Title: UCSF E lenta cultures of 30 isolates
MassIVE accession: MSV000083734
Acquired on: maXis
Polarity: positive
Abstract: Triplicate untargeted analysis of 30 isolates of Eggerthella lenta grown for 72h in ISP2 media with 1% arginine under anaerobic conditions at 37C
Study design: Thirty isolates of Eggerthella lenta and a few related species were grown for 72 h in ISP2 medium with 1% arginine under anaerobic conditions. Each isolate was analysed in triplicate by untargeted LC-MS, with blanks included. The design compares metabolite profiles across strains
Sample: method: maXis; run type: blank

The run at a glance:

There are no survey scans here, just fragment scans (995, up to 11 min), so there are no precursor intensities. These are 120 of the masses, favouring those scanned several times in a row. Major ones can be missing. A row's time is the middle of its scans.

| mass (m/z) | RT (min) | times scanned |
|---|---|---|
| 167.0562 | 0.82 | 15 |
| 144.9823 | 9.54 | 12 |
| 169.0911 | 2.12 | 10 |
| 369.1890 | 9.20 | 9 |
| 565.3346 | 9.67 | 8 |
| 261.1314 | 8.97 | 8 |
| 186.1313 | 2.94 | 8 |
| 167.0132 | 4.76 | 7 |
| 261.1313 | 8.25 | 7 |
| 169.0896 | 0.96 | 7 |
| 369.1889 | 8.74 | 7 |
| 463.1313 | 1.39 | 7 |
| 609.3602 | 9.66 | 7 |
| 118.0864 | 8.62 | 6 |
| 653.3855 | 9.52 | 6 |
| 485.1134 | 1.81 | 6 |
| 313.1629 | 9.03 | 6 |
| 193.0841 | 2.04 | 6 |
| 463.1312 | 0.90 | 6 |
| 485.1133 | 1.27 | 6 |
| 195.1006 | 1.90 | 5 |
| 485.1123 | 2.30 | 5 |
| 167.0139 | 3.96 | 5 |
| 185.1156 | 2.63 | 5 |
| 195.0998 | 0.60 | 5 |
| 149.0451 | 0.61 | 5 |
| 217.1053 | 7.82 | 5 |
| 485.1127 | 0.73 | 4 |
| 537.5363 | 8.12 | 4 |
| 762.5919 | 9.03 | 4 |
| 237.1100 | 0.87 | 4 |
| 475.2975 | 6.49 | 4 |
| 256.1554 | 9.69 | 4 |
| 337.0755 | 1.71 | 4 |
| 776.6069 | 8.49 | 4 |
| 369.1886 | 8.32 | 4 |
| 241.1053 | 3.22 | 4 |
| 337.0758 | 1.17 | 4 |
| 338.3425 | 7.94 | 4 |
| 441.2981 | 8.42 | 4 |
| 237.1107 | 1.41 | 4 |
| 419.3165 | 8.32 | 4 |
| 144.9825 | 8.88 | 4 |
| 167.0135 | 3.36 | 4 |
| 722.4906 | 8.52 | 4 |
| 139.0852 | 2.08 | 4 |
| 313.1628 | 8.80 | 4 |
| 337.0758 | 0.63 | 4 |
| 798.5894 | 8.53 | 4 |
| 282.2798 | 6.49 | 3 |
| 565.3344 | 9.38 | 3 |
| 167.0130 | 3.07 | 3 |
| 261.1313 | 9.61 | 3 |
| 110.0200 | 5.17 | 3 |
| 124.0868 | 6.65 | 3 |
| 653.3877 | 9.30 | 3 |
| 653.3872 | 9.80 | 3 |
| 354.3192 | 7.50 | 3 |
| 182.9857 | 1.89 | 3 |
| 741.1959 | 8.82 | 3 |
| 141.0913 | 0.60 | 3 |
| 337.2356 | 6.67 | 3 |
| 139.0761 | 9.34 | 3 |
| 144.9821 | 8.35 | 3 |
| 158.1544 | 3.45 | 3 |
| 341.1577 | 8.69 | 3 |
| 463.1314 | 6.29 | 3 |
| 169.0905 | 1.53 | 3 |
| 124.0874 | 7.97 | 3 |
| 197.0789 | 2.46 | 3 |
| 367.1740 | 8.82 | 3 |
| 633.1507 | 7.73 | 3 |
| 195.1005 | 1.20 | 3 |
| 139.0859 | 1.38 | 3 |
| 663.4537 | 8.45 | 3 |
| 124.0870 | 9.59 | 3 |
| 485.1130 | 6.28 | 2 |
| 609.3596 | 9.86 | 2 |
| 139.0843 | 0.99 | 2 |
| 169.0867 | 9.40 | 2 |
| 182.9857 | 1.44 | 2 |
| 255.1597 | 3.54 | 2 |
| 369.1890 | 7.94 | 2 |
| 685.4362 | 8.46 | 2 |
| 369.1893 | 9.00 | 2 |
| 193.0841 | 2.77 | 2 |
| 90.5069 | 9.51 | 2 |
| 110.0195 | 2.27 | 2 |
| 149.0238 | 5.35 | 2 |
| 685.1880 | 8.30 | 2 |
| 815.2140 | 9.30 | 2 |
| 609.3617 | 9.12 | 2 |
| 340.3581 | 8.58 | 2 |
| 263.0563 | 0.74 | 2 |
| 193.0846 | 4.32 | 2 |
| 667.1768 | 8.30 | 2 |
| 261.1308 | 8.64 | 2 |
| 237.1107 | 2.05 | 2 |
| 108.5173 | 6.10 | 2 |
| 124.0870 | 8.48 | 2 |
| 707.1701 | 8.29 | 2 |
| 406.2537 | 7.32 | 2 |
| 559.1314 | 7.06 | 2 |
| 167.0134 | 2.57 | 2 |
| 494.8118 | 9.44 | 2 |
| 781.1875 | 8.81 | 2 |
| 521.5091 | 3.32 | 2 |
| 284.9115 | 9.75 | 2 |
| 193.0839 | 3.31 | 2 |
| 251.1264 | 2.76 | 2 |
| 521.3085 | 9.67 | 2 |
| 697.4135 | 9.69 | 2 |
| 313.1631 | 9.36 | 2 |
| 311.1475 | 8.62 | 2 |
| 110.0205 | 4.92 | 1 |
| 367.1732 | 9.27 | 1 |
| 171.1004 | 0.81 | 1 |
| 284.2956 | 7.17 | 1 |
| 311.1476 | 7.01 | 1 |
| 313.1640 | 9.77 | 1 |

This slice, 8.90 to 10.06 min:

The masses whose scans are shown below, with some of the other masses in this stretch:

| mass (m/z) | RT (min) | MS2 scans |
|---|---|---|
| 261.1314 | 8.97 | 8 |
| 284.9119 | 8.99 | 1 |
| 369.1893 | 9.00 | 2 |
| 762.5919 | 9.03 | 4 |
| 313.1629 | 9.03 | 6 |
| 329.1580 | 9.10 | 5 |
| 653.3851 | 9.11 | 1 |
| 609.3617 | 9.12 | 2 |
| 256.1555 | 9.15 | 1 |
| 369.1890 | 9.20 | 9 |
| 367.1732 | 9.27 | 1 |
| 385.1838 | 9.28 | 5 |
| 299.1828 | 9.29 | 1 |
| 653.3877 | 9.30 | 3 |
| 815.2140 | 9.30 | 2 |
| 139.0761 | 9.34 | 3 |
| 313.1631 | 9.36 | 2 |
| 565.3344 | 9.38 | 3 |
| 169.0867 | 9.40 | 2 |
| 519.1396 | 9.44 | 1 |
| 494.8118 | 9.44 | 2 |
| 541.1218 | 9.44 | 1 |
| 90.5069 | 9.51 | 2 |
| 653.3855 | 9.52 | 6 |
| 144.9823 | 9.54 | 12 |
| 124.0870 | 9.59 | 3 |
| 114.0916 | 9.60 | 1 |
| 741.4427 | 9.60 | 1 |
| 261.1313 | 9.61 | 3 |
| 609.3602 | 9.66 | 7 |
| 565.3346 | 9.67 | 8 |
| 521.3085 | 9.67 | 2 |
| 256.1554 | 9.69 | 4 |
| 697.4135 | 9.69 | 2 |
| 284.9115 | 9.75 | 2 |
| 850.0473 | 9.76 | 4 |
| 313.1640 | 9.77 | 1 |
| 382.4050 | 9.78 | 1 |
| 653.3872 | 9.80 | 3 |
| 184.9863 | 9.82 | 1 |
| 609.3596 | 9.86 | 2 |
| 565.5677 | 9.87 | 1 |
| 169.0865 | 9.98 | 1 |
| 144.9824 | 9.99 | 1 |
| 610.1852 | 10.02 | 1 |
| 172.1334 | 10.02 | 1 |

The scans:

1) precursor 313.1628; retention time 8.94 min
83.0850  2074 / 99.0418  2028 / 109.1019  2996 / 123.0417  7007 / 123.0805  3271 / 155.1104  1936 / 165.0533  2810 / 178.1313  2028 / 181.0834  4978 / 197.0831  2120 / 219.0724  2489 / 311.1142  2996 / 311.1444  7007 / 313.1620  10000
Ion formula probably C14H26NaO6+. The call may need more than this one scan.

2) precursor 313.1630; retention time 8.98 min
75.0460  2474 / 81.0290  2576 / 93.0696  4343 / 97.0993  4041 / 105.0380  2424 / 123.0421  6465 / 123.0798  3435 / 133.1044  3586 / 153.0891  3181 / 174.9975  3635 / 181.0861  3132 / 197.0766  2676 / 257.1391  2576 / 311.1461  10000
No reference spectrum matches. No formula scored well. By mass alone: 93.0696 C7H9+.

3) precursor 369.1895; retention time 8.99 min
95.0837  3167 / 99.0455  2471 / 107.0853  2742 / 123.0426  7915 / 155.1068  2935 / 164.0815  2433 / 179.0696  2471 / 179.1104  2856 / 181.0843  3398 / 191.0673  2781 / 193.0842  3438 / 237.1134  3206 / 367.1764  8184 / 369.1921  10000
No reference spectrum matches. No formula scored well. By mass alone: 107.0853 C8H11+.

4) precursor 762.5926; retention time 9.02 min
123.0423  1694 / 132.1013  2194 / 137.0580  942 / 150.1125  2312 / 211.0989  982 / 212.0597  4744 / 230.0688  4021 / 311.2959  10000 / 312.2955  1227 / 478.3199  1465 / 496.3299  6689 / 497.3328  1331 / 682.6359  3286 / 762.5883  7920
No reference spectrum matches. No formula scored well. Precursor loses SO3 to 682.6359. By mass alone: 150.1125 C6H16NO3+.

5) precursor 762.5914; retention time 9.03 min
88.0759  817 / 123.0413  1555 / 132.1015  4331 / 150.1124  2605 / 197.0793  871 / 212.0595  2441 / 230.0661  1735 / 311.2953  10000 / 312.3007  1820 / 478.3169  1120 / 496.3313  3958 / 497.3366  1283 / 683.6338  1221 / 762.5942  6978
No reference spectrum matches. No formula scored well. By mass alone: 150.1124 C6H16NO3+, 88.0759 C4H10NO+.

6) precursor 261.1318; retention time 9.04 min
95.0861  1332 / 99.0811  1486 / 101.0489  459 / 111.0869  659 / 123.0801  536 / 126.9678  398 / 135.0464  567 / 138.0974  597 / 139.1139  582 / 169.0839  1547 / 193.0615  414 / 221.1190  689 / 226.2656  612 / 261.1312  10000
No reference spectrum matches. No formula scored well. By mass alone: 99.0811 C6H11O+, 95.0861 C7H11+.

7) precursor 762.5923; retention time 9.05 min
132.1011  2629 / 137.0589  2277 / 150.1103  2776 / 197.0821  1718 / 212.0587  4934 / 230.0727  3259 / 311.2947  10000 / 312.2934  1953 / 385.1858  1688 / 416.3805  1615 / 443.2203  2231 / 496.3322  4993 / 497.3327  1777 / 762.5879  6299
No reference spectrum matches. No formula scored well.

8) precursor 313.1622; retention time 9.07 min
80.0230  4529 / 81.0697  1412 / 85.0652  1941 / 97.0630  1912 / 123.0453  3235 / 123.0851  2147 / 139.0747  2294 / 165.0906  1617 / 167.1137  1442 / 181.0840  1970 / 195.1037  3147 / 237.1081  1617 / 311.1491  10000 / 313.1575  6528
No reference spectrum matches. No formula scored well. By mass alone: 81.0697 C6H9+.

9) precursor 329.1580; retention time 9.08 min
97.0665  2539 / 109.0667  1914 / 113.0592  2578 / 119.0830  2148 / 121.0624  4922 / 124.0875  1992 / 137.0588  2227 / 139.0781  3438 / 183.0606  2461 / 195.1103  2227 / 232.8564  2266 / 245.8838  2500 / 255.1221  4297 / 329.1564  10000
Ion formula probably C14H26NaO7+. This ion alone may not settle the call. Much of the strong signal is not assigned to this ion.

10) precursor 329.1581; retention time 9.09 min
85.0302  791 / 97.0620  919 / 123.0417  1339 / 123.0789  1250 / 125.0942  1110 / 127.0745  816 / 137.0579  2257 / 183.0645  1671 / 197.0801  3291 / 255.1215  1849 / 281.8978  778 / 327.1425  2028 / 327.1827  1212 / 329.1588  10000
Ion formula probably C14H26NaO7+. This ion alone may not settle the call.

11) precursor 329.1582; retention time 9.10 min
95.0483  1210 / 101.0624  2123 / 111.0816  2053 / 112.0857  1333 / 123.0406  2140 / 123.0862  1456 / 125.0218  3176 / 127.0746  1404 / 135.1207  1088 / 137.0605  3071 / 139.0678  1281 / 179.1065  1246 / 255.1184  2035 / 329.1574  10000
Ion formula probably C14H26NaO7+. This ion alone may not settle the call.

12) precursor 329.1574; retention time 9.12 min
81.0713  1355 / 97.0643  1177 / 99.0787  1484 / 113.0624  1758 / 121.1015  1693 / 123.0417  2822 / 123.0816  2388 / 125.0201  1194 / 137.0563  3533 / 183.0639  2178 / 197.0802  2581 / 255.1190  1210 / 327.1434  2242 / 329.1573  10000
Ion formula probably C14H26NaO7+. This ion alone may not settle the call.

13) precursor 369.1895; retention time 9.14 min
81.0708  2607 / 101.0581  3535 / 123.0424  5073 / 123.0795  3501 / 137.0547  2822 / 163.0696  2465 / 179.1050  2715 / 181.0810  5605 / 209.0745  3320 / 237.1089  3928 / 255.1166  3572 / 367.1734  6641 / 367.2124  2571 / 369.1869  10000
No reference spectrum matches. No formula scored well. By mass alone: 81.0708 C6H9+.

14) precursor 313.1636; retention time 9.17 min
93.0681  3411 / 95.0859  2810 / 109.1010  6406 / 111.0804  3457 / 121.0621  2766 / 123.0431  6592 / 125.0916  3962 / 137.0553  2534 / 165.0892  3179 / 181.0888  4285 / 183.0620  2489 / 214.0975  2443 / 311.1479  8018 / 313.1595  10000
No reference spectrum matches. No formula scored well. By mass alone: 109.1010 C8H13+, 95.0859 C7H11+.

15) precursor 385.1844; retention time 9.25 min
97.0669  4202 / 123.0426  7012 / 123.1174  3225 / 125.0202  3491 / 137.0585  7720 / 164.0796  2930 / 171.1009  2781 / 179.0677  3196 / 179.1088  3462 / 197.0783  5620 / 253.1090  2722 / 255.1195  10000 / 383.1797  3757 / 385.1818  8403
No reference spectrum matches. No formula scored well. By mass alone: 123.1174 C9H15+.

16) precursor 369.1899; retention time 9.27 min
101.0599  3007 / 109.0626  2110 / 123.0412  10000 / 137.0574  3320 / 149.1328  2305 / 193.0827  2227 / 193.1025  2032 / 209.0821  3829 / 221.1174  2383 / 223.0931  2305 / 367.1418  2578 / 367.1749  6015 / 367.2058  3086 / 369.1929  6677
Ion formula probably C19H29O7+. A better scan would help confirm this. Much of the strong signal is not assigned to this ion.

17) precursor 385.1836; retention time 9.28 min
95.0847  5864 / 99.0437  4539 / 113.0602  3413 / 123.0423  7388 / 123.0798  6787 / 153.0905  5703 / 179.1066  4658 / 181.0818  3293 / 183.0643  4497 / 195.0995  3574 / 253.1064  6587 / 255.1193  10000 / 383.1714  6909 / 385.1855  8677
Likely siloxane background ion. A better scan would help confirm this. Confidence 0.93.

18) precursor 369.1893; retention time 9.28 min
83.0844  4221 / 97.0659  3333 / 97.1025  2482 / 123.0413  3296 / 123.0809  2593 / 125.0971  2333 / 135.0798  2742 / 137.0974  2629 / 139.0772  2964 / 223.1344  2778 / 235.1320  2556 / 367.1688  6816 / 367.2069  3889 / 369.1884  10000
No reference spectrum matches. No formula scored well. By mass alone: 125.0971 C8H13O+, 123.0809 C8H11O+, 97.0659 C6H9O+.

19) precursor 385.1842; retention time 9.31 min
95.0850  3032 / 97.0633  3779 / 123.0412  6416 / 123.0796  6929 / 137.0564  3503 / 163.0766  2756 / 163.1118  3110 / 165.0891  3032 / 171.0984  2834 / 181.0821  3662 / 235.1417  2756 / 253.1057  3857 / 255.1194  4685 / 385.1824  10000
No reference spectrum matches. No formula scored well. By mass alone: 95.0850 C7H11+.

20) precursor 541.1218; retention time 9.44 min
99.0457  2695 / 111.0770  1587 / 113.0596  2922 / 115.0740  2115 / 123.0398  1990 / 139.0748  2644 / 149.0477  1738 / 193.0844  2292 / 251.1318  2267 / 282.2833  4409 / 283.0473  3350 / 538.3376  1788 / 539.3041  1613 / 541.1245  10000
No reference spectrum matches. No formula scored well.

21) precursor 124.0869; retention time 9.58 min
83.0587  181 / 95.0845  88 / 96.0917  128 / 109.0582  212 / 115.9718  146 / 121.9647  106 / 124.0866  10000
Ion formula probably C6H10N3+. A better scan would help confirm this.

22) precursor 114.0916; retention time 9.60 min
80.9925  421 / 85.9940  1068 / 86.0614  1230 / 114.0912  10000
The ion is C6H12NO+.

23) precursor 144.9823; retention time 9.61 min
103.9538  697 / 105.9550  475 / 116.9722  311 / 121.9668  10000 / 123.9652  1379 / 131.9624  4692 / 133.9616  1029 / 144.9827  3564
Likely inorganic or metal-containing ion. Confidence 0.80.

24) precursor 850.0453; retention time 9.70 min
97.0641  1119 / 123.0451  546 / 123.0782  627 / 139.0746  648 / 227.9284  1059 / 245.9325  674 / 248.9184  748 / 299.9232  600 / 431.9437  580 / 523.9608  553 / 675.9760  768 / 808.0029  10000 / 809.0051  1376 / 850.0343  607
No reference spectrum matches. No formula scored well. By mass alone: 123.0451 C7H7O2+.

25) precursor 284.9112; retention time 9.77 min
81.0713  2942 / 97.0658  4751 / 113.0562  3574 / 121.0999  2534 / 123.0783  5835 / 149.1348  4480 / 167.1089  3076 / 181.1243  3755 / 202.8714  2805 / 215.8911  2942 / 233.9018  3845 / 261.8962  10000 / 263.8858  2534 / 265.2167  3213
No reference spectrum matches. No formula scored well.

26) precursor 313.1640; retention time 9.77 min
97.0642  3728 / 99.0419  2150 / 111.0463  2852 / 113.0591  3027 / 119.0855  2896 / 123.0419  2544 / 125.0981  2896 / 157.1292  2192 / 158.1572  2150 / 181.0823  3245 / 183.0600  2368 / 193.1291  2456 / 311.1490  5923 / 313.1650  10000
Ion formula probably C16H25O6+. A better scan would help confirm this. Much of the strong signal is not assigned to this ion.

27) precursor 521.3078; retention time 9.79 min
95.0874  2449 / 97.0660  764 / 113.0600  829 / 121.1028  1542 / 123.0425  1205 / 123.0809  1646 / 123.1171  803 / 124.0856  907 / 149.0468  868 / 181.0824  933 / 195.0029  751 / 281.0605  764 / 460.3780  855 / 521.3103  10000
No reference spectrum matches. No formula scored well. By mass alone: 123.1171 C9H15+, 123.0809 C8H11O+, 97.0660 C6H9O+.

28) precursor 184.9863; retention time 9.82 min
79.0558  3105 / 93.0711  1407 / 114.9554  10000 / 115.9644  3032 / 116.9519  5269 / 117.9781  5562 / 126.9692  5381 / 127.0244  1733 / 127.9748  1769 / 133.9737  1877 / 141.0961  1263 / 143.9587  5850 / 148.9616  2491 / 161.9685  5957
Likely inorganic or metal-containing ion. Confidence 0.80.

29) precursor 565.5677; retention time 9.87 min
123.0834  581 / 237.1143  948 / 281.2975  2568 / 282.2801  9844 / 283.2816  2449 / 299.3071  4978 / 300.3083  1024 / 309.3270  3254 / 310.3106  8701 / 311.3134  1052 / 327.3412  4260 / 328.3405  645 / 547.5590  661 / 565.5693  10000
Likely N-[2-(hexadecanoylamino)ethyl]octadecanamide, CCCCCCCCCCCCCCCCCC(=O)NCCNC(=O)CCCCCCCCCCCCCCC or a close isomer (C36H72N2O2, [M+H]+). Confidence 0.71.
Peak assignments: 282.2801 C18H36NO+ | 299.3071 C18H39N2O+ | 309.3270 C20H41N2+ | 310.3106 C20H40NO+ | 547.5590 C36H71N2O+ loss of H2O | 565.5693 C36H73N2O2+ precursor

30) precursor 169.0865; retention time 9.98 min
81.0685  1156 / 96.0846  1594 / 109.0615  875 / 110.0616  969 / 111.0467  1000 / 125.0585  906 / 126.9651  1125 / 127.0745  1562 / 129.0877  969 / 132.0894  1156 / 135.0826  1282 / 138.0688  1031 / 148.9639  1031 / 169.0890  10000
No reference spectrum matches. No formula scored well.

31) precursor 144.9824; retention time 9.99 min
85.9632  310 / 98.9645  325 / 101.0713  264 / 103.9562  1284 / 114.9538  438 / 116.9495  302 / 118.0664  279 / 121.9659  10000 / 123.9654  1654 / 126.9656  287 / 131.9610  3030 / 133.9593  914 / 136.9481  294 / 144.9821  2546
Likely inorganic or metal-containing ion. Confidence 0.80.

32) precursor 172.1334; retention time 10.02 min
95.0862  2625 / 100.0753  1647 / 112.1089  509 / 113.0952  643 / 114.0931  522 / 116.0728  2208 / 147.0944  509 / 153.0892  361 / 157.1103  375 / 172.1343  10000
The ion is C9H18NO2+.

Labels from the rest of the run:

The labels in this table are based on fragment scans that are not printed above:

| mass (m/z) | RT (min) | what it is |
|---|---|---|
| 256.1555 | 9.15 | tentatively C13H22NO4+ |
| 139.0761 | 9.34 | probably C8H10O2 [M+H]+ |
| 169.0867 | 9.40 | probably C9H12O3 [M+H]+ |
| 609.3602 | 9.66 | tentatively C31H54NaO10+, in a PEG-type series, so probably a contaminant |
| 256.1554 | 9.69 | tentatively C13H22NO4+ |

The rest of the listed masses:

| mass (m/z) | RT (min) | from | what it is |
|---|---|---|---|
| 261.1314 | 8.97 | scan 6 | no label |
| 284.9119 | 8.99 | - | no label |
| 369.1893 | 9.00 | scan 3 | no label |
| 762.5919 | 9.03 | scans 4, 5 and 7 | no label |
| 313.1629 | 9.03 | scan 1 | tentatively C14H26NaO6+ |
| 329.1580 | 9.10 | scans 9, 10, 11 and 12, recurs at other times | tentatively C14H26NaO7+ (the spectrum may be mixed) (perhaps background, or a peak's tail) |
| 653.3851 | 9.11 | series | likely a PEG-type polymer or detergent, in a series 44.026 Da apart in neutral mass |
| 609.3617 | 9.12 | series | likely a PEG-type polymer or detergent, in a series 44.026 Da apart in neutral mass |
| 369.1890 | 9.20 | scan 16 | tentatively C19H29O7+ (the spectrum may be mixed) |
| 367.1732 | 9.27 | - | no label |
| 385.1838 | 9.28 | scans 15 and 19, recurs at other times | no label (perhaps background, or a peak's tail) |
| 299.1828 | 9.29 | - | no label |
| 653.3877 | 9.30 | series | likely a PEG-type polymer or detergent, in a series 44.026 Da apart in neutral mass |
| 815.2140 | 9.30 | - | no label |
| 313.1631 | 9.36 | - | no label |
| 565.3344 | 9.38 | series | likely a PEG-type polymer or detergent, in a series 44.026 Da apart in neutral mass |
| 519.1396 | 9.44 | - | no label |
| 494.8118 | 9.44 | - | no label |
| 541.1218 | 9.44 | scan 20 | no label |
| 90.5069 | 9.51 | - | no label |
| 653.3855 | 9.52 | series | likely a PEG-type polymer or detergent, in a series 44.026 Da apart in neutral mass |
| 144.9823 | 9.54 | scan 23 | probably an inorganic or metal-containing ion |
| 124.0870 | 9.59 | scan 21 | tentatively C6H10N3+ |
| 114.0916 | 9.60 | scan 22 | probably C6H12NO+ |
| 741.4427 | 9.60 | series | likely a PEG-type polymer or detergent, in a series 44.026 Da apart in neutral mass |
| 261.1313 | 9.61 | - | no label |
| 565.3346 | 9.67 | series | likely a PEG-type polymer or detergent, in a series 44.026 Da apart in neutral mass |
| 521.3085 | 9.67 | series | likely a PEG-type polymer or detergent, in a series 44.026 Da apart in neutral mass |
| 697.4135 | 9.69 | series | likely a PEG-type polymer or detergent, in a series 44.026 Da apart in neutral mass |
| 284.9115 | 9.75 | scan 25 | no label |
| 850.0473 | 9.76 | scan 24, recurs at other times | no label (perhaps background, or a peak's tail) |
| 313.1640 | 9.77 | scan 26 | tentatively C16H25O6+ (the spectrum may be mixed) |
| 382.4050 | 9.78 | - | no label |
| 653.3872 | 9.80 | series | likely a PEG-type polymer or detergent, in a series 44.026 Da apart in neutral mass |
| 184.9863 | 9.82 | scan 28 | probably an inorganic or metal-containing ion |
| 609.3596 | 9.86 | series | likely a PEG-type polymer or detergent, in a series 44.026 Da apart in neutral mass |
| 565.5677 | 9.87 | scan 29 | likely N-[2-(hexadecanoylamino)ethyl]octadecanamide or an isomer, C36H72N2O2 [M+H]+, usually a lab contaminant |
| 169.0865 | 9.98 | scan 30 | no label |
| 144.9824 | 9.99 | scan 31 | probably an inorganic or metal-containing ion |
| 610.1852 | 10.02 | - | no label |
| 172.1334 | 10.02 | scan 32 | probably C9H18NO2+ |